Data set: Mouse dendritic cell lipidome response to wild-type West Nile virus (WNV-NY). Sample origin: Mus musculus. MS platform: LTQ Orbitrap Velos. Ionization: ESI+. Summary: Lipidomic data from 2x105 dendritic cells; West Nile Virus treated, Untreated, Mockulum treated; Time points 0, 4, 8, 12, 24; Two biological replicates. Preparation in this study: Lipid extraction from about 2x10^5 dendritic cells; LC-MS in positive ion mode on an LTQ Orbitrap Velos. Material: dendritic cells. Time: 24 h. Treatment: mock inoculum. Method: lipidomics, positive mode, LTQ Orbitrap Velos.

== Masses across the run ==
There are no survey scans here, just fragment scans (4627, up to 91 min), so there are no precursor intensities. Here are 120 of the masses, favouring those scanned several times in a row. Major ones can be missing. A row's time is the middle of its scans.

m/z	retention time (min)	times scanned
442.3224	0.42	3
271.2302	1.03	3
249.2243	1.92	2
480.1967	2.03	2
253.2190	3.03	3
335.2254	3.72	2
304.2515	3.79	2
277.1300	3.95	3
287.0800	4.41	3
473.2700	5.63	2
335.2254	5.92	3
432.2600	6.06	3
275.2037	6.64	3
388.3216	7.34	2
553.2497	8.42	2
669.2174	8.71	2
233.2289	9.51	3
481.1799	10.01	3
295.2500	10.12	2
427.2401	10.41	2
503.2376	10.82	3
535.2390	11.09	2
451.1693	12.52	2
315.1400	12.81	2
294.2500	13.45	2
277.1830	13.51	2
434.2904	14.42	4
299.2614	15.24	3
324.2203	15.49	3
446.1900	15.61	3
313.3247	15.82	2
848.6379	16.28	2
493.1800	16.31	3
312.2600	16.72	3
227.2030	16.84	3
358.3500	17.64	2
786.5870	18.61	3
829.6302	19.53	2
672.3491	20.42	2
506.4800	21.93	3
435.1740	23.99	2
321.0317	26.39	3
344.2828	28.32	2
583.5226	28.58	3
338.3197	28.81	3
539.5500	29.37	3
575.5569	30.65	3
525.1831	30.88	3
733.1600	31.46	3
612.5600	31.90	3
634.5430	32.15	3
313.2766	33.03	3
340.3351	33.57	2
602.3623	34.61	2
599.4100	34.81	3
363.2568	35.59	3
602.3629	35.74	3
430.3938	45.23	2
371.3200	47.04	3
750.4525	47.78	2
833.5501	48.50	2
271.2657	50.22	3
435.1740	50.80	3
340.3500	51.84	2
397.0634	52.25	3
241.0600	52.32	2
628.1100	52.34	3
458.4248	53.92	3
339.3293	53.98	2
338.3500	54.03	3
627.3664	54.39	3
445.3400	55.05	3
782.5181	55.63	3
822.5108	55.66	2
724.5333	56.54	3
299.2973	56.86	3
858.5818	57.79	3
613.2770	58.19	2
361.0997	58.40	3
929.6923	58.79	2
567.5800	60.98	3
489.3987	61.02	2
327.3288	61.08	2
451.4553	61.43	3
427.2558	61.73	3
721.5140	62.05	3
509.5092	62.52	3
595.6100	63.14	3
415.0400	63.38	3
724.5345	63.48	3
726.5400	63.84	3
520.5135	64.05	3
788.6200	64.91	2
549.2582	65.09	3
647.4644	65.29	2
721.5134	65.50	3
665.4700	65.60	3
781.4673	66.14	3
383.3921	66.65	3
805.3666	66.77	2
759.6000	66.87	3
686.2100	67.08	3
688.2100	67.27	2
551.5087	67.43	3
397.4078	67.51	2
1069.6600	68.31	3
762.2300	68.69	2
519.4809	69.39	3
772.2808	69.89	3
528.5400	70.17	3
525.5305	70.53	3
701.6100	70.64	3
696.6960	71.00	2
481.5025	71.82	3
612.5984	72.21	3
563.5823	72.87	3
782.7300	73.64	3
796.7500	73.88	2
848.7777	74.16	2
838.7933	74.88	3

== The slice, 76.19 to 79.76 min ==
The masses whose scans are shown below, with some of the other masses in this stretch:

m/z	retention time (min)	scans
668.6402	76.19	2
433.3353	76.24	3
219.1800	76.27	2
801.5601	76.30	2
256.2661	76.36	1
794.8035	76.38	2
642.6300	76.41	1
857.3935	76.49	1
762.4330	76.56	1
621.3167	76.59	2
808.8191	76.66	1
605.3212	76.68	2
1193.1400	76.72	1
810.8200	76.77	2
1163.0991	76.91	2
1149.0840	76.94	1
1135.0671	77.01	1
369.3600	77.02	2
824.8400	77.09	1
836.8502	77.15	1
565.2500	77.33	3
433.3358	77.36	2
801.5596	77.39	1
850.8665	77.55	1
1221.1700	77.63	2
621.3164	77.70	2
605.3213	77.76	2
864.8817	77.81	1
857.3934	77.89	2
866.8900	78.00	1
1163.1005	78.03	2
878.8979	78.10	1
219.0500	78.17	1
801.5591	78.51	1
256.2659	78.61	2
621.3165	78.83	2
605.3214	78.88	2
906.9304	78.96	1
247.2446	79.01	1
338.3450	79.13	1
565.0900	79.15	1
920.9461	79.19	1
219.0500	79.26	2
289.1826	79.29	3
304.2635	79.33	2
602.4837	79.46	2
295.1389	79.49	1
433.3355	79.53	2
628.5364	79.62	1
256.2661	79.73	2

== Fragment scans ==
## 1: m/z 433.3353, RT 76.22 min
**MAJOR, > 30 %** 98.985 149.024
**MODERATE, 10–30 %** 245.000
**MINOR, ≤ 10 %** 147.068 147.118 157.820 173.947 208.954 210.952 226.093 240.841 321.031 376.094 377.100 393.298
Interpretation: Small ions: 149.024 C8H5O3+, 147.118 C11H15+.

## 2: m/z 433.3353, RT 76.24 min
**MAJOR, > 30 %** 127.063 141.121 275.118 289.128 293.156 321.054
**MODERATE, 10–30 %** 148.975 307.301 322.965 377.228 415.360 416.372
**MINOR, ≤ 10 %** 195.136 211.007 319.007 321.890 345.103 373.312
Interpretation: Best ion formula, uncertain: C27H45O4+. Much of the strong signal is not assigned to this ion.

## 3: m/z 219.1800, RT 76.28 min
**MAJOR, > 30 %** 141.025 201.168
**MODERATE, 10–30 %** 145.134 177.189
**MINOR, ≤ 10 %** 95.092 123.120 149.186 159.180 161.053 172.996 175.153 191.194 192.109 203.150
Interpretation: Losses from the precursor: H2O to 201.168.

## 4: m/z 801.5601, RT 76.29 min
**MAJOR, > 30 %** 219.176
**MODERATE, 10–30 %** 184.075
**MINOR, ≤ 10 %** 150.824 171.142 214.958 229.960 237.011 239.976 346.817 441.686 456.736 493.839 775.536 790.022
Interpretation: [M+NH4]+ of C48H69N3O6; best candidate, uncertain: Irganox 3114, CC(C)(C)c1cc(Cn2c(=O)n(Cc3cc(C(C)(C)C)c(O)c(C(C)(C)C)c3)c(=O)n(Cc3cc(C(C)(C)C)c(O)c(C(C)(C)C)c3)c2=O)cc(C(C)(C)C)c1O. (p = 0.56). Likely class: Benzene and substituted derivatives.
Possible structures for C48H69N3O6 [M+NH4]+ (probability):
- Irganox 3114, CC(C)(C)c1cc(Cn2c(=O)n(Cc3cc(C(C)(C)C)c(O)c(C(C)(C)C)c3)c(=O)n(Cc3cc(C(C)(C)C)c(O)c(C(C)(C)C)c3)c2=O)cc(C(C)(C)C)c1O: 56%
- not listed: 44%
Fragment ions:
- m/z 219.176 C15H23O+

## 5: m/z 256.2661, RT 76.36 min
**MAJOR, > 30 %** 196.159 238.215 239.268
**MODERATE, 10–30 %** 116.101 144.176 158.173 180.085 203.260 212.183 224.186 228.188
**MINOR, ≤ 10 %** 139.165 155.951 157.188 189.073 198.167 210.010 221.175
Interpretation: Small ions: 144.176 C9H22N+.

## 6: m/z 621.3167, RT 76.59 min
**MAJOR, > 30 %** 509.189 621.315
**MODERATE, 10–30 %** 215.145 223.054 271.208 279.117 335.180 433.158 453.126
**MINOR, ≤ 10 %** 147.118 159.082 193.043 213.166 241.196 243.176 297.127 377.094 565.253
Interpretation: Likely formula C33H50O7P2 ([M+H]+, ion C33H51O7P2+). (p = 0.96). Likely class: Benzene and substituted derivatives.
Fragment ions:
- m/z 147.118 C11H15+
- m/z 159.082 C11H11O+
- m/z 213.166 C16H21+
- m/z 215.145 C15H19O+
- m/z 223.054 C11H12O3P+
- m/z 241.196 C18H25+
- m/z 243.176 C17H23O+
- m/z 271.208 C19H27O+
- m/z 279.117 C15H20O3P+
- m/z 297.127 C15H22O4P+
- m/z 335.180 C19H28O3P+
- m/z 377.094 C15H23O7P2+
- m/z 433.158 C19H31O7P2+ (C14H20 lost)
- m/z 453.126 C21H27O7P2+ (C12H24 lost)
- m/z 509.189 C25H35O7P2+ (C8H16 lost)
- m/z 565.253 C29H43O7P2+ (C4H8 lost)
- m/z 621.315 C33H51O7P2+ precursor

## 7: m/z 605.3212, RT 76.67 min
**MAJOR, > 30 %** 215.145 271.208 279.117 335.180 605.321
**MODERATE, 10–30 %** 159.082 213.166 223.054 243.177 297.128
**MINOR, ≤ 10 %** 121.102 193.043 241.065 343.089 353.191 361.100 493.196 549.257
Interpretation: Putatively Bis (2,4-di-tert-butylphenyl) pentaerythritol diphosphite (C33H50O6P2, [M+H]+): CC(C)(C)c1ccc(OP2OCC3(CO2)COP(Oc2ccc(C(C)(C)C)cc2C(C)(C)C)OC3)c(C(C)(C)C)c1 A positional isomer or stereoisomer could give the same spectrum.
Fragment ions:
- m/z 159.082 C11H11O+
- m/z 213.166 C16H21+
- m/z 215.145 C15H19O+
- m/z 223.054 C11H12O3P+
- m/z 243.177 C17H23O+
- m/z 271.208 C19H27O+
- m/z 279.117 C15H20O3P+
- m/z 335.180 C19H28O3P+
- m/z 605.321 C33H51O6P2+ precursor

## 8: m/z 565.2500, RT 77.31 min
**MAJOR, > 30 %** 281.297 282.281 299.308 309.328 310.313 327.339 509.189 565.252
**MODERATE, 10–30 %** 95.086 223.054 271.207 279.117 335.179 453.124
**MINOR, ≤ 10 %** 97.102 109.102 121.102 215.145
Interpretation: Small ions: 109.102 C8H13+, 97.102 C7H13+, 95.086 C7H11+.

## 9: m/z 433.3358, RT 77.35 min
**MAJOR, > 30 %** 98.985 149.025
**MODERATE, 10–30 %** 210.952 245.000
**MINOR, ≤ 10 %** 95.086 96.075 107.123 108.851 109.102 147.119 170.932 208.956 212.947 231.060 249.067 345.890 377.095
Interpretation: Best ion formula, uncertain: C27H45O4+. (p = 0.58).
Possible structures for C27H44O4 [M+H]+ (probability):
- 2-O-decyl 1-O-nonyl benzene-1,2-dicarboxylate, CCCCCCCCCCOC(=O)c1ccccc1C(=O)OCCCCCCCCC: 16%
- not listed: 84%
Fragment ions:
- m/z 95.086 C7H11+
- m/z 109.102 C8H13+
- m/z 147.119 C11H15+
- m/z 149.025 C8H5O3+

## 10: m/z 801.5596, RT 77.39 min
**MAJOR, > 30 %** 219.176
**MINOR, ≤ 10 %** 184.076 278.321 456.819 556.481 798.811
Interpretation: Likely Irganox 3114, CC(C)(C)c1cc(Cn2c(=O)n(Cc3cc(C(C)(C)C)c(O)c(C(C)(C)C)c3)c(=O)n(Cc3cc(C(C)(C)C)c(O)c(C(C)(C)C)c3)c2=O)cc(C(C)(C)C)c1O (C48H69N3O6, [M+NH4]+). (p = 0.76).
Possible structures for C48H69N3O6 [M+NH4]+ (probability):
- Irganox 3114, CC(C)(C)c1cc(Cn2c(=O)n(Cc3cc(C(C)(C)C)c(O)c(C(C)(C)C)c3)c(=O)n(Cc3cc(C(C)(C)C)c(O)c(C(C)(C)C)c3)c2=O)cc(C(C)(C)C)c1O: 76%
- not listed: 24%
Fragment ions:
- m/z 219.176 C15H23O+ (piece *Cc1cc(C(C)(C)C)c(O)c(C(C)(C)C)c1)

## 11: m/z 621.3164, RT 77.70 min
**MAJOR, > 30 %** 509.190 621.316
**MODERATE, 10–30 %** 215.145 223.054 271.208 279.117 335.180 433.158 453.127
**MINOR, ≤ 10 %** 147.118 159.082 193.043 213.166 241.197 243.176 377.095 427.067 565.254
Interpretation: Likely formula C33H50O7P2 ([M+H]+, ion C33H51O7P2+). (p = 0.96). Likely class: Benzene and substituted derivatives.
Fragment ions:
- m/z 147.118 C11H15+
- m/z 159.082 C11H11O+
- m/z 213.166 C16H21+
- m/z 215.145 C15H19O+
- m/z 223.054 C11H12O3P+
- m/z 241.197 C18H25+
- m/z 243.176 C17H23O+
- m/z 271.208 C19H27O+
- m/z 279.117 C15H20O3P+
- m/z 335.180 C19H28O3P+
- m/z 377.095 C15H23O7P2+
- m/z 433.158 C19H31O7P2+ (C14H20 lost)
- m/z 453.127 C21H27O7P2+ (C12H24 lost)
- m/z 509.190 C25H35O7P2+ (C8H16 lost)
- m/z 565.254 C29H43O7P2+ (C4H8 lost)
- m/z 621.316 C33H51O7P2+ precursor

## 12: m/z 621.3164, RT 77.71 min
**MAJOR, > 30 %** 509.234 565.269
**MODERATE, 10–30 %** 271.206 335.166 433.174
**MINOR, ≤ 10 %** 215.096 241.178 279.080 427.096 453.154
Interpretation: Ion formula C33H51O7P2+; adduct and structure open. A better scan would help confirm this.

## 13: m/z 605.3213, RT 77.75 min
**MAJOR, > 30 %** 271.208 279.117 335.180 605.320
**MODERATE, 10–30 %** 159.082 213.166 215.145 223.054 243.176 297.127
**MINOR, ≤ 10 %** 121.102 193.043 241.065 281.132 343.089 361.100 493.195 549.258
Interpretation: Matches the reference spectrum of Bis (2,4-di-tert-butylphenyl) pentaerythritol diphosphite. Formula C33H50O6P2, ion [M+H]+, structure CC(C)(C)c1ccc(OP2OCC3(CO2)COP(Oc2ccc(C(C)(C)C)cc2C(C)(C)C)OC3)c(C(C)(C)C)c1. Stereochemistry is not determined.
Fragment ions:
- m/z 159.082 C11H11O+
- m/z 213.166 C16H21+
- m/z 215.145 C15H19O+
- m/z 223.054 C11H12O3P+
- m/z 243.176 C17H23O+
- m/z 271.208 C19H27O+
- m/z 279.117 C15H20O3P+
- m/z 335.180 C19H28O3P+
- m/z 605.320 C33H51O6P2+ precursor

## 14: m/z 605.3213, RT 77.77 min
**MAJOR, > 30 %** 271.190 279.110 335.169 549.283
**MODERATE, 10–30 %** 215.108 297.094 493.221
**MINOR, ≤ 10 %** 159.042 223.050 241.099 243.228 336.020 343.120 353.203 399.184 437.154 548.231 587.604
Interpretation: Ion formula C33H51O6P2+; adduct and structure open. A better scan would help confirm this.

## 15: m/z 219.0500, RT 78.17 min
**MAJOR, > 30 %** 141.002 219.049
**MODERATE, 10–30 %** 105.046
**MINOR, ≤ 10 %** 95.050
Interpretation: Likely formula C12H10O2S ([M+H]+, ion C12H11O2S+). (p = 0.98). Likely class: Benzene and substituted derivatives.
Possible structures for C12H10O2S [M+H]+ (probability):
- Diphenylsulfone, O=S(=O)(c1ccccc1)c1ccccc1: 44%
- not listed: 56%
Fragment ions:
- m/z 95.050 C6H7O+ (C6H4OS lost)
- m/z 141.002 C6H5O2S+ (C6H6 lost)
- m/z 219.049 C12H11O2S+ precursor

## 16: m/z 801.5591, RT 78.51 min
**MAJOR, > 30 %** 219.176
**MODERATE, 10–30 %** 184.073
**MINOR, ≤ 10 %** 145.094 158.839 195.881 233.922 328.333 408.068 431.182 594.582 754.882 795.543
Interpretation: [M+NH4]+ of C48H69N3O6; probably Irganox 3114, CC(C)(C)c1cc(Cn2c(=O)n(Cc3cc(C(C)(C)C)c(O)c(C(C)(C)C)c3)c(=O)n(Cc3cc(C(C)(C)C)c(O)c(C(C)(C)C)c3)c2=O)cc(C(C)(C)C)c1O or a near isomer. A better scan would help confirm this. (p = 0.71).
Possible structures for C48H69N3O6 [M+NH4]+ (probability):
- Irganox 3114, CC(C)(C)c1cc(Cn2c(=O)n(Cc3cc(C(C)(C)C)c(O)c(C(C)(C)C)c3)c(=O)n(Cc3cc(C(C)(C)C)c(O)c(C(C)(C)C)c3)c2=O)cc(C(C)(C)C)c1O: 38%
- CC(C)Cc1cc(Cn2c(=O)n(Cc3cc(CC(C)C)c(O)c(C(C)(C)C)c3)c(=O)n(Cc3cc(CC(C)C)c(O)c(C(C)(C)C)c3)c2=O)cc(C(C)(C)C)c1O: 3%
- not listed: 59%
Fragment ions:
- m/z 219.176 C15H23O+

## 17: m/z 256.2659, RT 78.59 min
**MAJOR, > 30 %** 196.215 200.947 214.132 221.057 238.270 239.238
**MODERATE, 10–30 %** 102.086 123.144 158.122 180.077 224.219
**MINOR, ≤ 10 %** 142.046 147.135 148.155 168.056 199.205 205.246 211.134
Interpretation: Ion formula C16H34NO+; adduct and structure open. Much of the strong signal is not assigned to this ion.

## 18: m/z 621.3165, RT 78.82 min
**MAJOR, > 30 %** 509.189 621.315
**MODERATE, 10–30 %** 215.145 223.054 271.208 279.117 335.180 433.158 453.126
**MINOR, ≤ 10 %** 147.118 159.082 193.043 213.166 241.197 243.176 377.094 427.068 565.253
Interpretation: Likely formula C33H50O7P2 ([M+H]+, ion C33H51O7P2+). (p = 0.96). Likely class: Benzene and substituted derivatives.
Fragment ions:
- m/z 147.118 C11H15+
- m/z 159.082 C11H11O+
- m/z 213.166 C16H21+
- m/z 215.145 C15H19O+
- m/z 223.054 C11H12O3P+
- m/z 241.197 C18H25+
- m/z 243.176 C17H23O+
- m/z 271.208 C19H27O+
- m/z 279.117 C15H20O3P+
- m/z 335.180 C19H28O3P+
- m/z 377.094 C15H23O7P2+
- m/z 433.158 C19H31O7P2+ (C14H20 lost)
- m/z 453.126 C21H27O7P2+ (C12H24 lost)
- m/z 509.189 C25H35O7P2+ (C8H16 lost)
- m/z 565.253 C29H43O7P2+ (C4H8 lost)
- m/z 621.315 C33H51O7P2+ precursor

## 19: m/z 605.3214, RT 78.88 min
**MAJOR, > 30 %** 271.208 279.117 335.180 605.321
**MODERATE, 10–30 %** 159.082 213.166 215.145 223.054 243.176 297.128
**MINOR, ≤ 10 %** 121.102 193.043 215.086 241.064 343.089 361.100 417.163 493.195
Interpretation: [M+H]+ of Bis (2,4-di-tert-butylphenyl) pentaerythritol diphosphite (C33H50O6P2); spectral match. CC(C)(C)c1ccc(OP2OCC3(CO2)COP(Oc2ccc(C(C)(C)C)cc2C(C)(C)C)OC3)c(C(C)(C)C)c1.
Fragment ions:
- m/z 159.082 C11H11O+
- m/z 213.166 C16H21+
- m/z 215.145 C15H19O+
- m/z 223.054 C11H12O3P+
- m/z 243.176 C17H23O+
- m/z 271.208 C19H27O+
- m/z 279.117 C15H20O3P+
- m/z 335.180 C19H28O3P+
- m/z 605.321 C33H51O6P2+ precursor

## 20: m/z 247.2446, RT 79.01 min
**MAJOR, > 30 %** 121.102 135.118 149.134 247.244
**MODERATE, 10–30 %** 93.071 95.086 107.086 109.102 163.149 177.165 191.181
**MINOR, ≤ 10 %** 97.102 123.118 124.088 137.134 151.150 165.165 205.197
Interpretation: Ion formula C18H31+; adduct and structure open. (p = 1.00).
Fragment ions:
- m/z 93.071 C7H9+ (C11H22 lost)
- m/z 95.086 C7H11+ (C11H20 lost)
- m/z 97.102 C7H13+ (C11H18 lost)
- m/z 107.086 C8H11+ (C10H20 lost)
- m/z 109.102 C8H13+ (C10H18 lost)
- m/z 121.102 C9H13+ (C9H18 lost)
- m/z 123.118 C9H15+ (C9H16 lost)
- m/z 135.118 C10H15+ (C8H16 lost)
- m/z 137.134 C10H17+ (C8H14 lost)
- m/z 149.134 C11H17+ (C7H14 lost)
- m/z 151.150 C11H19+ (C7H12 lost)
- m/z 163.149 C12H19+ (C6H12 lost)
- m/z 165.165 C12H21+ (C6H10 lost)
- m/z 177.165 C13H21+ (C5H10 lost)
- m/z 191.181 C14H23+ (C4H8 lost)
- m/z 205.197 C15H25+ (C3H6 lost)
- m/z 247.244 C18H31+ precursor

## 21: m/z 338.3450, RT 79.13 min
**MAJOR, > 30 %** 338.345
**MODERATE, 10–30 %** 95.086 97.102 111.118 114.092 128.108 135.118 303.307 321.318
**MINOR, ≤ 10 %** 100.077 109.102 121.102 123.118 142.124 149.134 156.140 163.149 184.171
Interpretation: Likely formula C22H43NO ([M+H]+, ion C22H44NO+). (p = 0.98). Likely class: Fatty Acyls.
Fragment ions:
- m/z 95.086 C7H11+
- m/z 97.102 C7H13+
- m/z 100.077 C5H10NO+
- m/z 109.102 C8H13+
- m/z 111.118 C8H15+
- m/z 114.092 C6H12NO+
- m/z 121.102 C9H13+
- m/z 123.118 C9H15+
- m/z 128.108 C7H14NO+
- m/z 135.118 C10H15+
- m/z 142.124 C8H16NO+ (C14H28 lost)
- m/z 149.134 C11H17+
- m/z 156.140 C9H18NO+ (C13H26 lost)
- m/z 163.149 C12H19+
- m/z 184.171 C11H22NO+ (C11H22 lost)
- m/z 303.307 C22H39+ (H2O + NH3 lost)
- m/z 321.318 C22H41O+ (NH3 lost)
- m/z 338.345 C22H44NO+ precursor

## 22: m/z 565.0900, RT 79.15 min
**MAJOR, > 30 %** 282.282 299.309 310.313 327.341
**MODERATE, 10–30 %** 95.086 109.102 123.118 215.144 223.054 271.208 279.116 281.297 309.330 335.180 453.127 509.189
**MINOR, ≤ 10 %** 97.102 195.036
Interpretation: Small ions: 123.118 C9H15+, 109.102 C8H13+, 97.102 C7H13+, 95.086 C7H11+.

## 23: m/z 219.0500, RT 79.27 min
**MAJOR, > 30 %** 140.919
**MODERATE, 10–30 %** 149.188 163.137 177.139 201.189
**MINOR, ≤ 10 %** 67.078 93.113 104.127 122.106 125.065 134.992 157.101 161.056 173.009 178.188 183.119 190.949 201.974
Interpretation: Best ion formula, uncertain: C12H11O2S+. A better scan would help confirm this. Much of the strong signal is not assigned to this ion.

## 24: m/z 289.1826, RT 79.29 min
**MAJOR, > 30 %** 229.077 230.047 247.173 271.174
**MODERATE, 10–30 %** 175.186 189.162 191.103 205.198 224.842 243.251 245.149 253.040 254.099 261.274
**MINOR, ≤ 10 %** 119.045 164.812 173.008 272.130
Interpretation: Likely formula C18H24O3 ([M+H]+, ion C18H25O3+). Much of the strong signal is not assigned to this ion.

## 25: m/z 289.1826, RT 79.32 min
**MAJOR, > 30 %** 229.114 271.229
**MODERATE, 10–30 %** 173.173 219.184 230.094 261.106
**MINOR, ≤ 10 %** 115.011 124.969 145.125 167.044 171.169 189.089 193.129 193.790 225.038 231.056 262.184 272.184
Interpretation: Best ion formula, uncertain: C18H25O3+. A better scan would help confirm this. Much of the strong signal is not assigned to this ion.

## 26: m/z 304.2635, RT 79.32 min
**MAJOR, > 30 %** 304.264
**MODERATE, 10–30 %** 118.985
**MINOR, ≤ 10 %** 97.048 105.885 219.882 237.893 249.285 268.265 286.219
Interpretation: Best ion formula, uncertain: C18H35NNaO+. Another ion of the same compound would help confirm this.

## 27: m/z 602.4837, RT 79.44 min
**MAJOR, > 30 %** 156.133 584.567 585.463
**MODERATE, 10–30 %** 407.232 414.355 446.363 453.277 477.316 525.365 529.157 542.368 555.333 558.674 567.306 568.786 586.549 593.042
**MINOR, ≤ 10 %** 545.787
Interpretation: Best ion formula, uncertain: C37H64NO5+.

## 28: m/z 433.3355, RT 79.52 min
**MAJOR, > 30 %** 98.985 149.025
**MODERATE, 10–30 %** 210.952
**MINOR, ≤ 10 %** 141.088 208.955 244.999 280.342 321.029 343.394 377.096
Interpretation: Best ion formula, uncertain: C27H45O4+. Much of the strong signal is not assigned to this ion.

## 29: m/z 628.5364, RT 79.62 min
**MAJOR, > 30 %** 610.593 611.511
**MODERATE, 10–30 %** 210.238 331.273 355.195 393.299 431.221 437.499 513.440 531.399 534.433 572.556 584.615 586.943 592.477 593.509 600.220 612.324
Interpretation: Best ion formula, uncertain: C40H70NO4+.

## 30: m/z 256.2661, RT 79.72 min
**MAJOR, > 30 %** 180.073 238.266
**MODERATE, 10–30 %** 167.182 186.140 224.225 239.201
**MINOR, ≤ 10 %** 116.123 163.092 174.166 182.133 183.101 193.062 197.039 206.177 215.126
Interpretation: Best ion formula, uncertain: C16H34NO+. Much of the strong signal is not assigned to this ion.

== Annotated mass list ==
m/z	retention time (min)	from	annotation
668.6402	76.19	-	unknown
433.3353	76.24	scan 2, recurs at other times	tentatively C27H45O4+ (the spectrum may be mixed) (perhaps background, or a peak's tail)
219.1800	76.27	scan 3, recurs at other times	unknown (perhaps background, or a peak's tail)
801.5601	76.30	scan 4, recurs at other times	tentatively Irganox 3114, C48H69N3O6 [M+NH4]+, usually a lab contaminant (perhaps background, or a peak's tail)
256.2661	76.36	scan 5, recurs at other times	unknown (perhaps background, or a peak's tail)
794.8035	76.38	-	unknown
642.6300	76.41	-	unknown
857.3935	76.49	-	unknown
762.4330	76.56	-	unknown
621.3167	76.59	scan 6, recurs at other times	probably C33H50O7P2 [M+H]+ (perhaps background, or a peak's tail)
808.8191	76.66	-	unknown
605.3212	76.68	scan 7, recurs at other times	putatively Bis (2,4-di-tert-butylphenyl) pentaerythritol diphosphite, C33H50O6P2 [M+H]+, usually a lab contaminant (perhaps background, or a peak's tail)
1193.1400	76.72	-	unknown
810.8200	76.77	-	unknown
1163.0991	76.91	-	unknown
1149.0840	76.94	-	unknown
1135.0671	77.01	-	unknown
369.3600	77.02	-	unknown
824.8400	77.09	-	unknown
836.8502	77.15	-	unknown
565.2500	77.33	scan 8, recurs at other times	unknown (perhaps background, or a peak's tail)
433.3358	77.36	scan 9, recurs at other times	tentatively C27H45O4+ (perhaps background, or a peak's tail)
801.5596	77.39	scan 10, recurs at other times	likely Irganox 3114, C48H69N3O6 [M+NH4]+, usually a lab contaminant (perhaps background, or a peak's tail)
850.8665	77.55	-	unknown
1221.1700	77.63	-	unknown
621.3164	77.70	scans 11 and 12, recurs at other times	probably C33H50O7P2 [M+H]+ (perhaps background, or a peak's tail)
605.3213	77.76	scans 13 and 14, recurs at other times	putatively Bis (2,4-di-tert-butylphenyl) pentaerythritol diphosphite, C33H50O6P2 [M+H]+, usually a lab contaminant (perhaps background, or a peak's tail)
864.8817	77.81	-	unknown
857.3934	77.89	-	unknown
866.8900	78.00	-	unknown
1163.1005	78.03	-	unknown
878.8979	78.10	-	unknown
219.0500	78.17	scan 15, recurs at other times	probably C12H10O2S [M+H]+ (perhaps background, or a peak's tail)
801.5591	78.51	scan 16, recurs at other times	likely Irganox 3114 or an isomer, C48H69N3O6 [M+NH4]+, usually a lab contaminant (perhaps background, or a peak's tail)
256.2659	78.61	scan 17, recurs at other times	probably C16H34NO+ (the spectrum may be mixed) (perhaps background, or a peak's tail)
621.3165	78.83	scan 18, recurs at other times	probably C33H50O7P2 [M+H]+ (perhaps background, or a peak's tail)
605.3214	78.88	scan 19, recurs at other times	putatively Bis (2,4-di-tert-butylphenyl) pentaerythritol diphosphite, C33H50O6P2 [M+H]+, usually a lab contaminant (perhaps background, or a peak's tail)
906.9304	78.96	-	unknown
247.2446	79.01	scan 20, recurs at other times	C18H31+ (perhaps background, or a peak's tail)
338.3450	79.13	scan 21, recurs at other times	probably C22H43NO [M+H]+ (perhaps background, or a peak's tail)
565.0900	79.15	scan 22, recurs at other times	unknown (perhaps background, or a peak's tail)
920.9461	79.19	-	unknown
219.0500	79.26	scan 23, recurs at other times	tentatively C12H11O2S+ (the spectrum may be mixed) (perhaps background, or a peak's tail)
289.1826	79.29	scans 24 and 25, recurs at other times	probably C18H24O3 [M+H]+ (the spectrum may be mixed) (perhaps background, or a peak's tail)
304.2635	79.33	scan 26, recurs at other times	tentatively C18H35NNaO+ (perhaps background, or a peak's tail)
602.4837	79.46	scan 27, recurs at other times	tentatively C37H64NO5+ (perhaps background, or a peak's tail)
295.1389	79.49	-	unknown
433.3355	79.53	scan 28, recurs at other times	tentatively C27H45O4+ (the spectrum may be mixed) (perhaps background, or a peak's tail)
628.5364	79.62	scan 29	tentatively C40H70NO4+
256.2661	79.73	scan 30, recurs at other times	tentatively C16H34NO+ (the spectrum may be mixed) (perhaps background, or a peak's tail)